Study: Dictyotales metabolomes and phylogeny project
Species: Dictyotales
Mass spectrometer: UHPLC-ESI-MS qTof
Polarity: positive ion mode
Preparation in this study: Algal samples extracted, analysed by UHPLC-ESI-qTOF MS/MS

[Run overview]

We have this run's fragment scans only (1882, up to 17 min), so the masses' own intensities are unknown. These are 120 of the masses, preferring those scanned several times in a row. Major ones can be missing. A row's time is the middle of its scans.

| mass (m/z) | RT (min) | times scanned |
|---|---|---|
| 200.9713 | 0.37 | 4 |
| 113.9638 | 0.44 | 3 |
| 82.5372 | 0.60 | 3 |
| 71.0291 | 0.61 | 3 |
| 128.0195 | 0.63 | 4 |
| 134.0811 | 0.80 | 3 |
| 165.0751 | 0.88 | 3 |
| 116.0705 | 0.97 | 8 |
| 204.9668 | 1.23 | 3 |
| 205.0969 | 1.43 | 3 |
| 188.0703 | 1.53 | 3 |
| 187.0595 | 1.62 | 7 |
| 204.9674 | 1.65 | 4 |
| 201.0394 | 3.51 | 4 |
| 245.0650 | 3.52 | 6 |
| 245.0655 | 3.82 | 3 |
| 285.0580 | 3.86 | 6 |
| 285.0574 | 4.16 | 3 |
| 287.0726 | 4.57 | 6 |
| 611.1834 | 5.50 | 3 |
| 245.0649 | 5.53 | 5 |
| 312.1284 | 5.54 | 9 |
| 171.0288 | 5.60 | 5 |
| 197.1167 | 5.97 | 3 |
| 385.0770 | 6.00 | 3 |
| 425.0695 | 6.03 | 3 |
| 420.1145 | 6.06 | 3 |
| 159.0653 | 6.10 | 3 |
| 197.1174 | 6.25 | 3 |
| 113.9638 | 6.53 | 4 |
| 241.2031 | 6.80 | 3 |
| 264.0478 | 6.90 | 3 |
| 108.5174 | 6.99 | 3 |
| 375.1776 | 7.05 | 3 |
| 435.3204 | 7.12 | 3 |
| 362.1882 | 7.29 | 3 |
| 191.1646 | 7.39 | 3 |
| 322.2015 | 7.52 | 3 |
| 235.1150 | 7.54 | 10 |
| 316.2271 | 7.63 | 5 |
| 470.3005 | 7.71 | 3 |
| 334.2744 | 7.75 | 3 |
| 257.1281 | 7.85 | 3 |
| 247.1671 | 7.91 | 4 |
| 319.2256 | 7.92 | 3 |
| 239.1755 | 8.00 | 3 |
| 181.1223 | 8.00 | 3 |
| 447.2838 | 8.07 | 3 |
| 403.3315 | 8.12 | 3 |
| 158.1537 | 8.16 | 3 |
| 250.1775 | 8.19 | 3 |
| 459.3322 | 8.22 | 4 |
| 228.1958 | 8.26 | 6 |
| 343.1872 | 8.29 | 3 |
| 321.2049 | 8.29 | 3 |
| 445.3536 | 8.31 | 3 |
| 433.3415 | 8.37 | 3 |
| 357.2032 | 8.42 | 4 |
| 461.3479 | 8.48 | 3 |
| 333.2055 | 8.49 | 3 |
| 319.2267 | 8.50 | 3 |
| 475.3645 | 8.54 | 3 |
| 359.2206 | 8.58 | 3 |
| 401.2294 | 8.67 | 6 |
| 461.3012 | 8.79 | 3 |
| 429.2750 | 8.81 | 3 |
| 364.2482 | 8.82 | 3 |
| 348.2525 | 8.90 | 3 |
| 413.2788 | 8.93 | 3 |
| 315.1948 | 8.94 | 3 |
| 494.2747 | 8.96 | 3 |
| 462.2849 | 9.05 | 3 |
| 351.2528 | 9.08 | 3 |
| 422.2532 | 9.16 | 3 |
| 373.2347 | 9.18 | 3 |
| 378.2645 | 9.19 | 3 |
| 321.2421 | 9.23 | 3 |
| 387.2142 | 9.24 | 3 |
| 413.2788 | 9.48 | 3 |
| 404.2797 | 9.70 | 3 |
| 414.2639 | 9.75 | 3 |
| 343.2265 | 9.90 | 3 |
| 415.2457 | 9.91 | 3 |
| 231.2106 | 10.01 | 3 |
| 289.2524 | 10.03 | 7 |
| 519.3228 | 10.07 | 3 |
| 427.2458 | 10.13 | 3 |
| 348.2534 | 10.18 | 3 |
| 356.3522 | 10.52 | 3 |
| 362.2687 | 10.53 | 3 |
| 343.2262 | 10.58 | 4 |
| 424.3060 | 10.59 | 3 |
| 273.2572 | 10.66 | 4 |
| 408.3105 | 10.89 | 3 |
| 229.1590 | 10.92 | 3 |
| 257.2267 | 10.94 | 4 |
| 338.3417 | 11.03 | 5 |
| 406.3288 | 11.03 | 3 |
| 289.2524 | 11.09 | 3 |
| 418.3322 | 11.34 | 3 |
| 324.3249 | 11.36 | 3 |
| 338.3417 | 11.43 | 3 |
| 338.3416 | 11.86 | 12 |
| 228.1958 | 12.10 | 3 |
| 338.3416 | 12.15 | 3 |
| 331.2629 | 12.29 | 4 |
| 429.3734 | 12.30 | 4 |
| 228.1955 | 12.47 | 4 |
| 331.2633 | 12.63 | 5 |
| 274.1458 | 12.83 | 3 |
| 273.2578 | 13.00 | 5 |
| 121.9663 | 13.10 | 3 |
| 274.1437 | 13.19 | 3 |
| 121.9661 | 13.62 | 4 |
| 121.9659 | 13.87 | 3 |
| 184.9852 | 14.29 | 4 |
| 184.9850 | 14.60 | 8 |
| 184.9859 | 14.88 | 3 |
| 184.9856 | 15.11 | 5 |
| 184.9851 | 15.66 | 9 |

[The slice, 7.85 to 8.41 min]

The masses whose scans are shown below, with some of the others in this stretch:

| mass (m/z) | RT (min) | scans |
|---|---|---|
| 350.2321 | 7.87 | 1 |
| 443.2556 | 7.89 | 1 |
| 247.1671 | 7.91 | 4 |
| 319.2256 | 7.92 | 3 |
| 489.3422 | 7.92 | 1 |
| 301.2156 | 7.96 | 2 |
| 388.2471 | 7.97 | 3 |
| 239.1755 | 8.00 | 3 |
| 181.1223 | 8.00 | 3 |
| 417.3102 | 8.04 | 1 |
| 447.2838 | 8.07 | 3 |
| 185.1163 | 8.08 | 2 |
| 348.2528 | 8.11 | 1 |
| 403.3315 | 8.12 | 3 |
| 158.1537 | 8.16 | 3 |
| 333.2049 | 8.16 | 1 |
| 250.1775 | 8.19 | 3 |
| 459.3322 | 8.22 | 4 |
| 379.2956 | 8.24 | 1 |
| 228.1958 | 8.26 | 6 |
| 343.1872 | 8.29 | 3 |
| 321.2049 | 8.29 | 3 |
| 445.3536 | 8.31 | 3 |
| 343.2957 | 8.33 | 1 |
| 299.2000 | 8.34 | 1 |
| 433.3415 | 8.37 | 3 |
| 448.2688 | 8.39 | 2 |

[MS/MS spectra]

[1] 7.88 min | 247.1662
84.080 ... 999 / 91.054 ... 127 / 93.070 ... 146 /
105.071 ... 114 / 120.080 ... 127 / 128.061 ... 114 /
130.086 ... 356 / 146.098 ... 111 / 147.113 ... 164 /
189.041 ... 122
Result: Tentative composition C12H19N6+. The call may need more than this one scan. (p = 0.63).
Peak formulas, by exact mass:
  84.080 = C5H10N+
  91.054 = C7H7+
  93.070 = C7H9+
  120.080 = C8H10N+
Candidates for C6H9N3 [2M+H]+, with the chance of each:
  Cyanomethine, Cc1cc(N)nc(C)n1: 18%
  other: 82%

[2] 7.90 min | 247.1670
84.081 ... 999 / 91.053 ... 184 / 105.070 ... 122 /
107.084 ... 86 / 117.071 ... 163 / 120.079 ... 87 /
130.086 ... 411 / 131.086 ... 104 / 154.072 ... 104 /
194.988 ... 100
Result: Low-mass fragments fit 91.053 C7H7+, 84.081 C5H10N+. Commonly read as 91.053 (benzyl or tropylium), 84.081 (lysine or pipecolate immonium), though other structures fit. Formula: undetermined. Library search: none.

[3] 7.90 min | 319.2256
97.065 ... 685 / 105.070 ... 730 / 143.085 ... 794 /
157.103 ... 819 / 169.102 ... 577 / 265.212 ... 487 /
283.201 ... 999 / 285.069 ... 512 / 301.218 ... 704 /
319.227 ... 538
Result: Likely formula C20H30O3 ([M+H]+, ion C20H31O3+).

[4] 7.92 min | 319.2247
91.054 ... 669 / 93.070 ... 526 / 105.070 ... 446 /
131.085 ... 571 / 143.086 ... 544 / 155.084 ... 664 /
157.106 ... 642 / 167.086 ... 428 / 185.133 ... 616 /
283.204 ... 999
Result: Composition C20H31O3+; not identified further.

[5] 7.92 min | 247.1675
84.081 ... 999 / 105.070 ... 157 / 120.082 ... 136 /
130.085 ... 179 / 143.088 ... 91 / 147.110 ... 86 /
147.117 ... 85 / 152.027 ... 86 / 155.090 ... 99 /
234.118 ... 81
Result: Low-mass fragments fit 105.070 C8H9+, 84.081 C5H10N+. Commonly read as 84.081 (lysine or pipecolate immonium), though other structures fit. Formula: undetermined. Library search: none.

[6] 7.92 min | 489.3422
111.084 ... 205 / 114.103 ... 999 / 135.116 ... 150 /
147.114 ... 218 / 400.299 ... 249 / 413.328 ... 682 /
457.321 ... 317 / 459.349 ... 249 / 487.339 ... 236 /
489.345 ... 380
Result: Low-mass fragments fit 135.116 C10H15+. Formula: undetermined. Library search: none.

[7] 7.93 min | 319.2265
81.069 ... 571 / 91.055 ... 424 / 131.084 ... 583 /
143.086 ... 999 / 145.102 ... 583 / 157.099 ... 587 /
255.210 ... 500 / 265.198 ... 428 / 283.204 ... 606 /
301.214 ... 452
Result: Composition C20H31O3+; not identified further.

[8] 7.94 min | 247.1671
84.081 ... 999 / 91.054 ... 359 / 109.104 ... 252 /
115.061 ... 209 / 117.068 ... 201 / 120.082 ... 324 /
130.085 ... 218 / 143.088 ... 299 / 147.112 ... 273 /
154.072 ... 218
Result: Low-mass fragments fit 91.054 C7H7+, 84.081 C5H10N+. Commonly read as 91.054 (benzyl or tropylium), 84.081 (lysine or pipecolate immonium), though other structures fit. Formula: undetermined. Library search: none.

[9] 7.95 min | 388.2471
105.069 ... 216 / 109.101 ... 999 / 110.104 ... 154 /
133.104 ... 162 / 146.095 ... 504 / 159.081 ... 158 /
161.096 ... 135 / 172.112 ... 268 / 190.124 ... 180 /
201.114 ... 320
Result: Tentative composition C23H34NO4+. (p = 0.63).
Peak formulas, by exact mass:
  105.069 = C8H9+
  109.101 = C8H13+
  159.081 = C11H11O+
  161.096 = C11H13O+
  172.112 = C12H14N+
  190.124 = C12H16NO+
  201.114 = C13H15NO+•

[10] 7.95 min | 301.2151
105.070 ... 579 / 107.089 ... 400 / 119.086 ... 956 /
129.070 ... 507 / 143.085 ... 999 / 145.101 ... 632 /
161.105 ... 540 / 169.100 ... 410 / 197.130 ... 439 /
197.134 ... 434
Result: Composition C20H29O2+; not identified further.

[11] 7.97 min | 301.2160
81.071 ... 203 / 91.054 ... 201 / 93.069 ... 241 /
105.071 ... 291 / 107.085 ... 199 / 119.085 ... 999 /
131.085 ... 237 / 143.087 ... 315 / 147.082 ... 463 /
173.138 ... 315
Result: Composition C20H29O2+; not identified further.

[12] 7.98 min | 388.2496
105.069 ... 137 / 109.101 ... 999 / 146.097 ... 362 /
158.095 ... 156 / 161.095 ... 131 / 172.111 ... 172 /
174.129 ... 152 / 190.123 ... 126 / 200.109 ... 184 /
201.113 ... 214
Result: Tentative composition C23H34NO4+. (p = 0.63).
Peak formulas, by exact mass:
  105.069 = C8H9+
  109.101 = C8H13+
  146.097 = C10H12N+
  161.095 = C11H13O+
  172.111 = C12H14N+
  174.129 = C12H16N+
  190.123 = C12H16NO+
  201.113 = C10H17O4+

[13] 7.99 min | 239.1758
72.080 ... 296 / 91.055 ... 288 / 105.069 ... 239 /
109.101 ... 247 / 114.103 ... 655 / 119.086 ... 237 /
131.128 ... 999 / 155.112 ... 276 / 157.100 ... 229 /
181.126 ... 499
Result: Low-mass fragments fit 131.128 C5H15N4+, 119.086 C9H11+, 109.101 C8H13+, 105.069 C8H9+, 72.080 C4H10N+. Formula: undetermined. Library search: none.

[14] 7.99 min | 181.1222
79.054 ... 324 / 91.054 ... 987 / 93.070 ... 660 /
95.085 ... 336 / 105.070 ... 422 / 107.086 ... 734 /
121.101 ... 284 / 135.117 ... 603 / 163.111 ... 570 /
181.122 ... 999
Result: Composition C11H17O2+; not identified further. (p = 1.00).
Peak formulas, by exact mass:
  79.054 = C6H7+
  91.054 = C7H7+ loss of C4H10O2
  93.070 = C7H9+ loss of C4H8O2
  95.085 = C7H11+ loss of C4H6O2
  105.070 = C8H9+ loss of C3H8O2
  107.086 = C8H11+ loss of C3H6O2
  121.101 = C9H13+ loss of C2H4O2
  135.117 = C10H15+ loss of CH2O2
  163.111 = C11H15O+ loss of H2O
  181.122 = C11H17O2+ (precursor)

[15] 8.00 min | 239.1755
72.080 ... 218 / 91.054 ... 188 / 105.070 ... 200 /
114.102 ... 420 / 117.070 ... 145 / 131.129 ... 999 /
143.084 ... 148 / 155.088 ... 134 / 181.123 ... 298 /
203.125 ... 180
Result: Low-mass fragments fit 131.129 C5H15N4+, 117.070 C9H9+, 105.070 C8H9+, 91.054 C7H7+, 72.080 C4H10N+. Commonly read as 91.054 (benzyl or tropylium), though other structures fit. Formula: undetermined. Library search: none.

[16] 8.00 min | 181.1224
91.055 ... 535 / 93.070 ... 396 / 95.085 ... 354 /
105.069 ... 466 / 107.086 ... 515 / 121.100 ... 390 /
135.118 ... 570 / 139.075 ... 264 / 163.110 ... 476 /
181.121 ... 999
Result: Precursor loses C3H6 to 139.075, CH2O2 to 135.118. Low-mass fragments fit 107.086 C8H11+, 105.069 C8H9+, 95.085 C7H11+, 93.070 C7H9+, 91.055 C7H7+. Commonly read as 91.055 (benzyl or tropylium), though other structures fit. Formula: undetermined. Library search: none.

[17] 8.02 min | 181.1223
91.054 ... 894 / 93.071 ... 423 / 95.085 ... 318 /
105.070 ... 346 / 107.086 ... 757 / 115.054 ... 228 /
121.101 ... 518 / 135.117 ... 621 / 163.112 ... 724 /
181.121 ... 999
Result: Precursor loses H2O to 163.112, CH2O2 to 135.117, C2H4O2 to 121.101. Formula candidates: C11H17O2+, score 0.94. If C11H17O2+: fragments: 163.112 C11H15O+, 135.117 C10H15+, 121.101 C9H13+, 115.054 C9H7+, 107.086 C8H11+, 105.070 C8H9+, 95.085 C7H11+, 93.071 C7H9+, 91.054 C7H7+. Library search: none.

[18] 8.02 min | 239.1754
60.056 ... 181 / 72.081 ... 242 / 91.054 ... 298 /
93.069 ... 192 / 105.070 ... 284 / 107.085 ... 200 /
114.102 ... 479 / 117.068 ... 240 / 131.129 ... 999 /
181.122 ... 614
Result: Low-mass fragments fit 131.129 C5H15N4+, 107.085 C8H11+, 105.070 C8H9+, 93.069 C7H9+, 91.054 C7H7+, 72.081 C4H10N+. Commonly read as 91.054 (benzyl or tropylium), though other structures fit. Formula: undetermined. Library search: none.

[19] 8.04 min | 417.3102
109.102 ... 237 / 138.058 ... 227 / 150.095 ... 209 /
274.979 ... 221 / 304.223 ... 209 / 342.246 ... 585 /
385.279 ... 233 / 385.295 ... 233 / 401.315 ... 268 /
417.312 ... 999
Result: Low-mass fragments fit 109.102 C8H13+. Formula: undetermined. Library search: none.

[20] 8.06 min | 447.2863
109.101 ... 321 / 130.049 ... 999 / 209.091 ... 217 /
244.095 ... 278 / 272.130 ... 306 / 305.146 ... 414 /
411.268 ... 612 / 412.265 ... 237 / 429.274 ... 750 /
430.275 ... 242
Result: Precursor loses 2 H2O to 411.268. Low-mass fragments fit 130.049 C5H8NO3+, 109.101 C8H13+. Formula: undetermined. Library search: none.

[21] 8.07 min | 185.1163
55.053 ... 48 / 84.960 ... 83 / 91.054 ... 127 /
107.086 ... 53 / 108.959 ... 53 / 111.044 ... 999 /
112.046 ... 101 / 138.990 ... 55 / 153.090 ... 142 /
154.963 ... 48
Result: Composition C10H17O3+; not identified further. This scan alone may not settle the call. (p = 0.93).
Peak formulas, by exact mass:
  91.054 = C7H7+
  107.086 = C8H11+ loss of C2H6O3
  111.044 = C6H7O2+ loss of C4H10O
  153.090 = C9H13O2+ loss of CH4O

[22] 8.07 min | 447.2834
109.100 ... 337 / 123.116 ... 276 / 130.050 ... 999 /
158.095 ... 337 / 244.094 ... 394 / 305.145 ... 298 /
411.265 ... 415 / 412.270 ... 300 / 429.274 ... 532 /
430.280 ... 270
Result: Tentative composition C25H39N2O5+. (p = 0.63).
Peak formulas, by exact mass:
  109.100 = C8H13+
  123.116 = C9H15+
  130.050 = C5H8NO3+
  411.265 = C25H35N2O3+ loss of 2 H2O
  412.270 = C25H36N2O3+•
  429.274 = C25H37N2O4+ loss of H2O
  430.280 = C25H38N2O4+•

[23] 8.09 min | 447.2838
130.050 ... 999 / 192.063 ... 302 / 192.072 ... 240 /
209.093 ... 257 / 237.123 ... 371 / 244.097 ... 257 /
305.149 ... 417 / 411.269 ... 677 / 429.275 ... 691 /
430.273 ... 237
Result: Tentative composition C25H39N2O5+. (p = 0.63).
Peak formulas, by exact mass:
  130.050 = C5H8NO3+
  209.093 = C10H13N2O3+
  237.123 = C12H17N2O3+
  244.097 = C14H14NO3+
  305.149 = C16H21N2O4+
  429.275 = C25H37N2O4+ loss of H2O

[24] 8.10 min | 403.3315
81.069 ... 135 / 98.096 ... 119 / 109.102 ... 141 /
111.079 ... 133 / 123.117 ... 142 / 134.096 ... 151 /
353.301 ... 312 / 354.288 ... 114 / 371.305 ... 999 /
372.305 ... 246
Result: Precursor loses CH4O to 371.305. Low-mass fragments fit 134.096 C9H12N+, 123.117 C9H15+, 109.102 C8H13+, 98.096 C6H12N+, 81.069 C6H9+. Formula: undetermined. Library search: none.

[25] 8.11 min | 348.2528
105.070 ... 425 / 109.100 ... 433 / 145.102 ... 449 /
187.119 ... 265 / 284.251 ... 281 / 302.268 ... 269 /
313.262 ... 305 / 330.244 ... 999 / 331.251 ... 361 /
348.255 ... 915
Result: Composition C21H34NO3+; not identified further.

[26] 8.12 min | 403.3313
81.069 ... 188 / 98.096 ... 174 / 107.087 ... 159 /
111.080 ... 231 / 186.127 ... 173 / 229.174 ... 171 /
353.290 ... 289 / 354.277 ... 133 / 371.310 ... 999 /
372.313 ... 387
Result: Low-mass fragments fit 111.080 C7H11O+, 98.096 C6H12N+. Formula: undetermined. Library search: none.

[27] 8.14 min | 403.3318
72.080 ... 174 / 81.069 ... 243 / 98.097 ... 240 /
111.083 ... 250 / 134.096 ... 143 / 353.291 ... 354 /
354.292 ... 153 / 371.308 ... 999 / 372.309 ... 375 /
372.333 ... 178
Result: Low-mass fragments fit 134.096 C9H12N+, 81.069 C6H9+, 72.080 C4H10N+. Formula: undetermined. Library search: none.

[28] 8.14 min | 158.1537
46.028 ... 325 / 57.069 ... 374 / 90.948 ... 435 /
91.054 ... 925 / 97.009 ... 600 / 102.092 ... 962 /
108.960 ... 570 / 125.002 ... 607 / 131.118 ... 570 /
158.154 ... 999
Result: Tentative composition C9H20NO+. Some main peaks are unassigned, so the spectrum may be mixed.

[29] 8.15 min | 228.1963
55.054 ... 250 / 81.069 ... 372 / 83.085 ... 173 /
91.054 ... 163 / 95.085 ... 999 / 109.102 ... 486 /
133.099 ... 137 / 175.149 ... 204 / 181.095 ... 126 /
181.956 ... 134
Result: Composition C13H26NO2+; not identified further. (p = 0.98).
Peak formulas, by exact mass:
  55.054 = C4H7+
  81.069 = C6H9+
  83.085 = C6H11+
  91.054 = C7H7+
  95.085 = C7H11+
  109.102 = C8H13+
  175.149 = C13H19+ loss of 2 H2O + NH3

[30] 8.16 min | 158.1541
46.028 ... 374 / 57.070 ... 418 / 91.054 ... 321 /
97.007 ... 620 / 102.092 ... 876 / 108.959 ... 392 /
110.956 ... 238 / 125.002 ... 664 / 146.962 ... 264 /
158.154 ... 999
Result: Tentative composition C9H20NO+. Some main peaks are unassigned, so the spectrum may be mixed.

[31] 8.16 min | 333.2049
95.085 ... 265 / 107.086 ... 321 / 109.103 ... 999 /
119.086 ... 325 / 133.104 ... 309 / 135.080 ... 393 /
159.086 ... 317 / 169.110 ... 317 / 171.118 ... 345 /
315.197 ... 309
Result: Likely formula C20H28O4 ([M+H]+, ion C20H29O4+). Some main peaks are unassigned, so the spectrum may be mixed.

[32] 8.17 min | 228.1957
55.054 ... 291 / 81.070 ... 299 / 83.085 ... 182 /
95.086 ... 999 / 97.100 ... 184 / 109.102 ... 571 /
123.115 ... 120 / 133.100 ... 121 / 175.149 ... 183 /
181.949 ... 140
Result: Composition C13H26NO2+; not identified further. (p = 0.98).
Peak formulas, by exact mass:
  55.054 = C4H7+
  81.070 = C6H9+
  83.085 = C6H11+
  95.086 = C7H11+
  109.102 = C8H13+
  175.149 = C13H19+ loss of 2 H2O + NH3

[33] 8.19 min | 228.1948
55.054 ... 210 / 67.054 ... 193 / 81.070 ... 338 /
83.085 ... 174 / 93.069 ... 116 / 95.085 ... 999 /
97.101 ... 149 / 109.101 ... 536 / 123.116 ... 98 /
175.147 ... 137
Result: Composition C13H26NO2+; not identified further. (p = 1.00).
Peak formulas, by exact mass:
  55.054 = C4H7+
  67.054 = C5H7+
  81.070 = C6H9+
  83.085 = C6H11+
  93.069 = C7H9+
  95.085 = C7H11+
  97.101 = C7H13+
  109.101 = C8H13+
  123.116 = C9H15+
  175.147 = C13H19+ loss of 2 H2O + NH3

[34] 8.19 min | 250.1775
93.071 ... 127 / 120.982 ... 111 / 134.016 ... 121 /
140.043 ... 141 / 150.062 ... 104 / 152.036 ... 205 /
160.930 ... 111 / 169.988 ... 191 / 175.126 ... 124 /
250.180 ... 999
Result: Formula: undetermined. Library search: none.

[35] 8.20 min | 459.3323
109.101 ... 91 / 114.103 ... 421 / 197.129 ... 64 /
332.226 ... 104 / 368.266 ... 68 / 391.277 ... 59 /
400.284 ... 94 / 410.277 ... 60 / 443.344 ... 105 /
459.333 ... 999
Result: Tentative composition C26H43N4O3+. (p = 0.83).
Peak formulas, by exact mass:
  109.101 = C8H13+
  114.103 = C5H12N3+
  197.129 = C10H17N2O2+
  332.226 = C23H28N2+•
  400.284 = C25H38NO3+ loss of CH5N3
  459.333 = C26H43N4O3+ (precursor)

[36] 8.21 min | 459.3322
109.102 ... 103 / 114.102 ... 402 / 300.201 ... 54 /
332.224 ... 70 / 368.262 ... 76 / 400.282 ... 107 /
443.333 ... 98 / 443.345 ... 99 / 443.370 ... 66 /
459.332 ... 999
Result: Tentative composition C26H43N4O3+. (p = 0.55).
Peak formulas, by exact mass:
  109.102 = C8H13+
  114.102 = C5H12N3+
  332.224 = C23H28N2+•
  459.332 = C26H43N4O3+ (precursor)

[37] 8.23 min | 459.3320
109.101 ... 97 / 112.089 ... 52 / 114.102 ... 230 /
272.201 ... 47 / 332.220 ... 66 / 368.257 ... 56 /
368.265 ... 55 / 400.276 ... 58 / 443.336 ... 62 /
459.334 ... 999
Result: Tentative composition C26H43N4O3+. This scan alone may not settle the call. (p = 0.81).
Peak formulas, by exact mass:
  109.101 = C8H13+
  114.102 = C5H12N3+
  272.201 = C18H26NO+
  368.257 = C24H34NO2+ loss of C2H9N3O
  459.334 = C26H43N4O3+ (precursor)

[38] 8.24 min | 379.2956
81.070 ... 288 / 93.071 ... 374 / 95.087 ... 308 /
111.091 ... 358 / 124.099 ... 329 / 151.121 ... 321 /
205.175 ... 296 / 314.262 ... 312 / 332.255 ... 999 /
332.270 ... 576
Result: Low-mass fragments fit 81.070 C6H9+. Formula: undetermined. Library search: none.

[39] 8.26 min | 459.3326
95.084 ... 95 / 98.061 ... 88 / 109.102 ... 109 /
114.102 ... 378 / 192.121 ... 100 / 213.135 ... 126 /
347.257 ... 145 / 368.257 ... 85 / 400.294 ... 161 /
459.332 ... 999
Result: Tentative composition C26H43N4O3+. This scan alone may not settle the call. (p = 0.79).
Peak formulas, by exact mass:
  98.061 = C5H8NO+
  109.102 = C8H13+
  114.102 = C5H12N3+
  213.135 = C9H17N4O2+
  347.257 = C22H35O3+
  400.294 = C24H38N3O2+ loss of C2H5NO
  459.332 = C26H43N4O3+ (precursor)

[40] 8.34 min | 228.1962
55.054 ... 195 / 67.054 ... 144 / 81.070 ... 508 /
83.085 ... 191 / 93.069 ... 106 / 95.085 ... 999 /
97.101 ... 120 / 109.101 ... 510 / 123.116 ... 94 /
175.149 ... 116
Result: Composition C13H26NO2+; not identified further. (p = 1.00).
Peak formulas, by exact mass:
  55.054 = C4H7+
  67.054 = C5H7+
  81.070 = C6H9+
  83.085 = C6H11+
  93.069 = C7H9+
  95.085 = C7H11+
  97.101 = C7H13+
  109.101 = C8H13+

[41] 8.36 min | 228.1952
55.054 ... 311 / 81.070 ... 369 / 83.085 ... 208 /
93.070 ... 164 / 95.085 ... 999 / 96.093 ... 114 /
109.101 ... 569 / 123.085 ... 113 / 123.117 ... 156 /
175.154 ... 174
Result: Composition C13H26NO2+; not identified further. (p = 0.98).
Peak formulas, by exact mass:
  55.054 = C4H7+
  81.070 = C6H9+
  83.085 = C6H11+
  93.070 = C7H9+
  95.085 = C7H11+
  109.101 = C8H13+
  123.117 = C9H15+

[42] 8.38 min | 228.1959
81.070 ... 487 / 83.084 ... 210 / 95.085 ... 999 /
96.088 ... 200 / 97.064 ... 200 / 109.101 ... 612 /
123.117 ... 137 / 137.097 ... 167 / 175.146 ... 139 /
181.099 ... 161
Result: Composition C13H26NO2+; not identified further. (p = 0.98).
Peak formulas, by exact mass:
  81.070 = C6H9+
  95.085 = C7H11+
  97.064 = C6H9O+
  109.101 = C8H13+
  123.117 = C9H15+

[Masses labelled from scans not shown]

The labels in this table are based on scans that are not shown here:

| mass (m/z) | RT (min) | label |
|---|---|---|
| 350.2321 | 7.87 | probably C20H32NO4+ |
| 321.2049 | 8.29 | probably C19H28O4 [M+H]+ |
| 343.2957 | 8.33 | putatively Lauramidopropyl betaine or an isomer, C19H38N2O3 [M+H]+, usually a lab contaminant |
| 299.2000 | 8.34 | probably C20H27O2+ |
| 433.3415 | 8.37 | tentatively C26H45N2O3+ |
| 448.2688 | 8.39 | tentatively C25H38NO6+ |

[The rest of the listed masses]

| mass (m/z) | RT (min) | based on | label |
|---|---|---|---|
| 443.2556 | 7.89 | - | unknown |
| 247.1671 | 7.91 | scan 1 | tentatively C12H19N6+ |
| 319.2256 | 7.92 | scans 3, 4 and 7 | probably C20H30O3 [M+H]+ |
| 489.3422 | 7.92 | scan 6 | unknown |
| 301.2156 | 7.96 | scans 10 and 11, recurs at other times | probably C20H29O2+ (perhaps background, or a peak's tail) |
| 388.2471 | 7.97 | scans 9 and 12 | tentatively C23H34NO4+ |
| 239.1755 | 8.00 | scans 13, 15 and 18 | unknown |
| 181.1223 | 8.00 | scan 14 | C11H17O2+ |
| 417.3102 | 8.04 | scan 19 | unknown |
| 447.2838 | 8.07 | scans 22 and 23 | tentatively C25H39N2O5+ |
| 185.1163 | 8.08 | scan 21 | probably C10H17O3+ |
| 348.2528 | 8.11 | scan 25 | probably C21H34NO3+ |
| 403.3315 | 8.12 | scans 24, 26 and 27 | unknown |
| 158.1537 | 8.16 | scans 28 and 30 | tentatively C9H20NO+ (the spectrum may be mixed) |
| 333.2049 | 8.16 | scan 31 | probably C20H28O4 [M+H]+ (the spectrum may be mixed) |
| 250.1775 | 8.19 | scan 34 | unknown |
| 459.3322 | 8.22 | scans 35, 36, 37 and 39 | tentatively C26H43N4O3+ |
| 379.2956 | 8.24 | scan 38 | unknown |
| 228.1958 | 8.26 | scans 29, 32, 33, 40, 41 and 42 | C13H26NO2+ |
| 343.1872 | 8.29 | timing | probably [M+Na]+ of the molecule that gives 321.2049 (C19H28O4) |
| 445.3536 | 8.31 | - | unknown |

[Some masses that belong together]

- At 8.29 min, 2 masses probably come from one molecule, C19H28O4: 321.2049 [M+H]+ and 343.1872 [M+Na]+.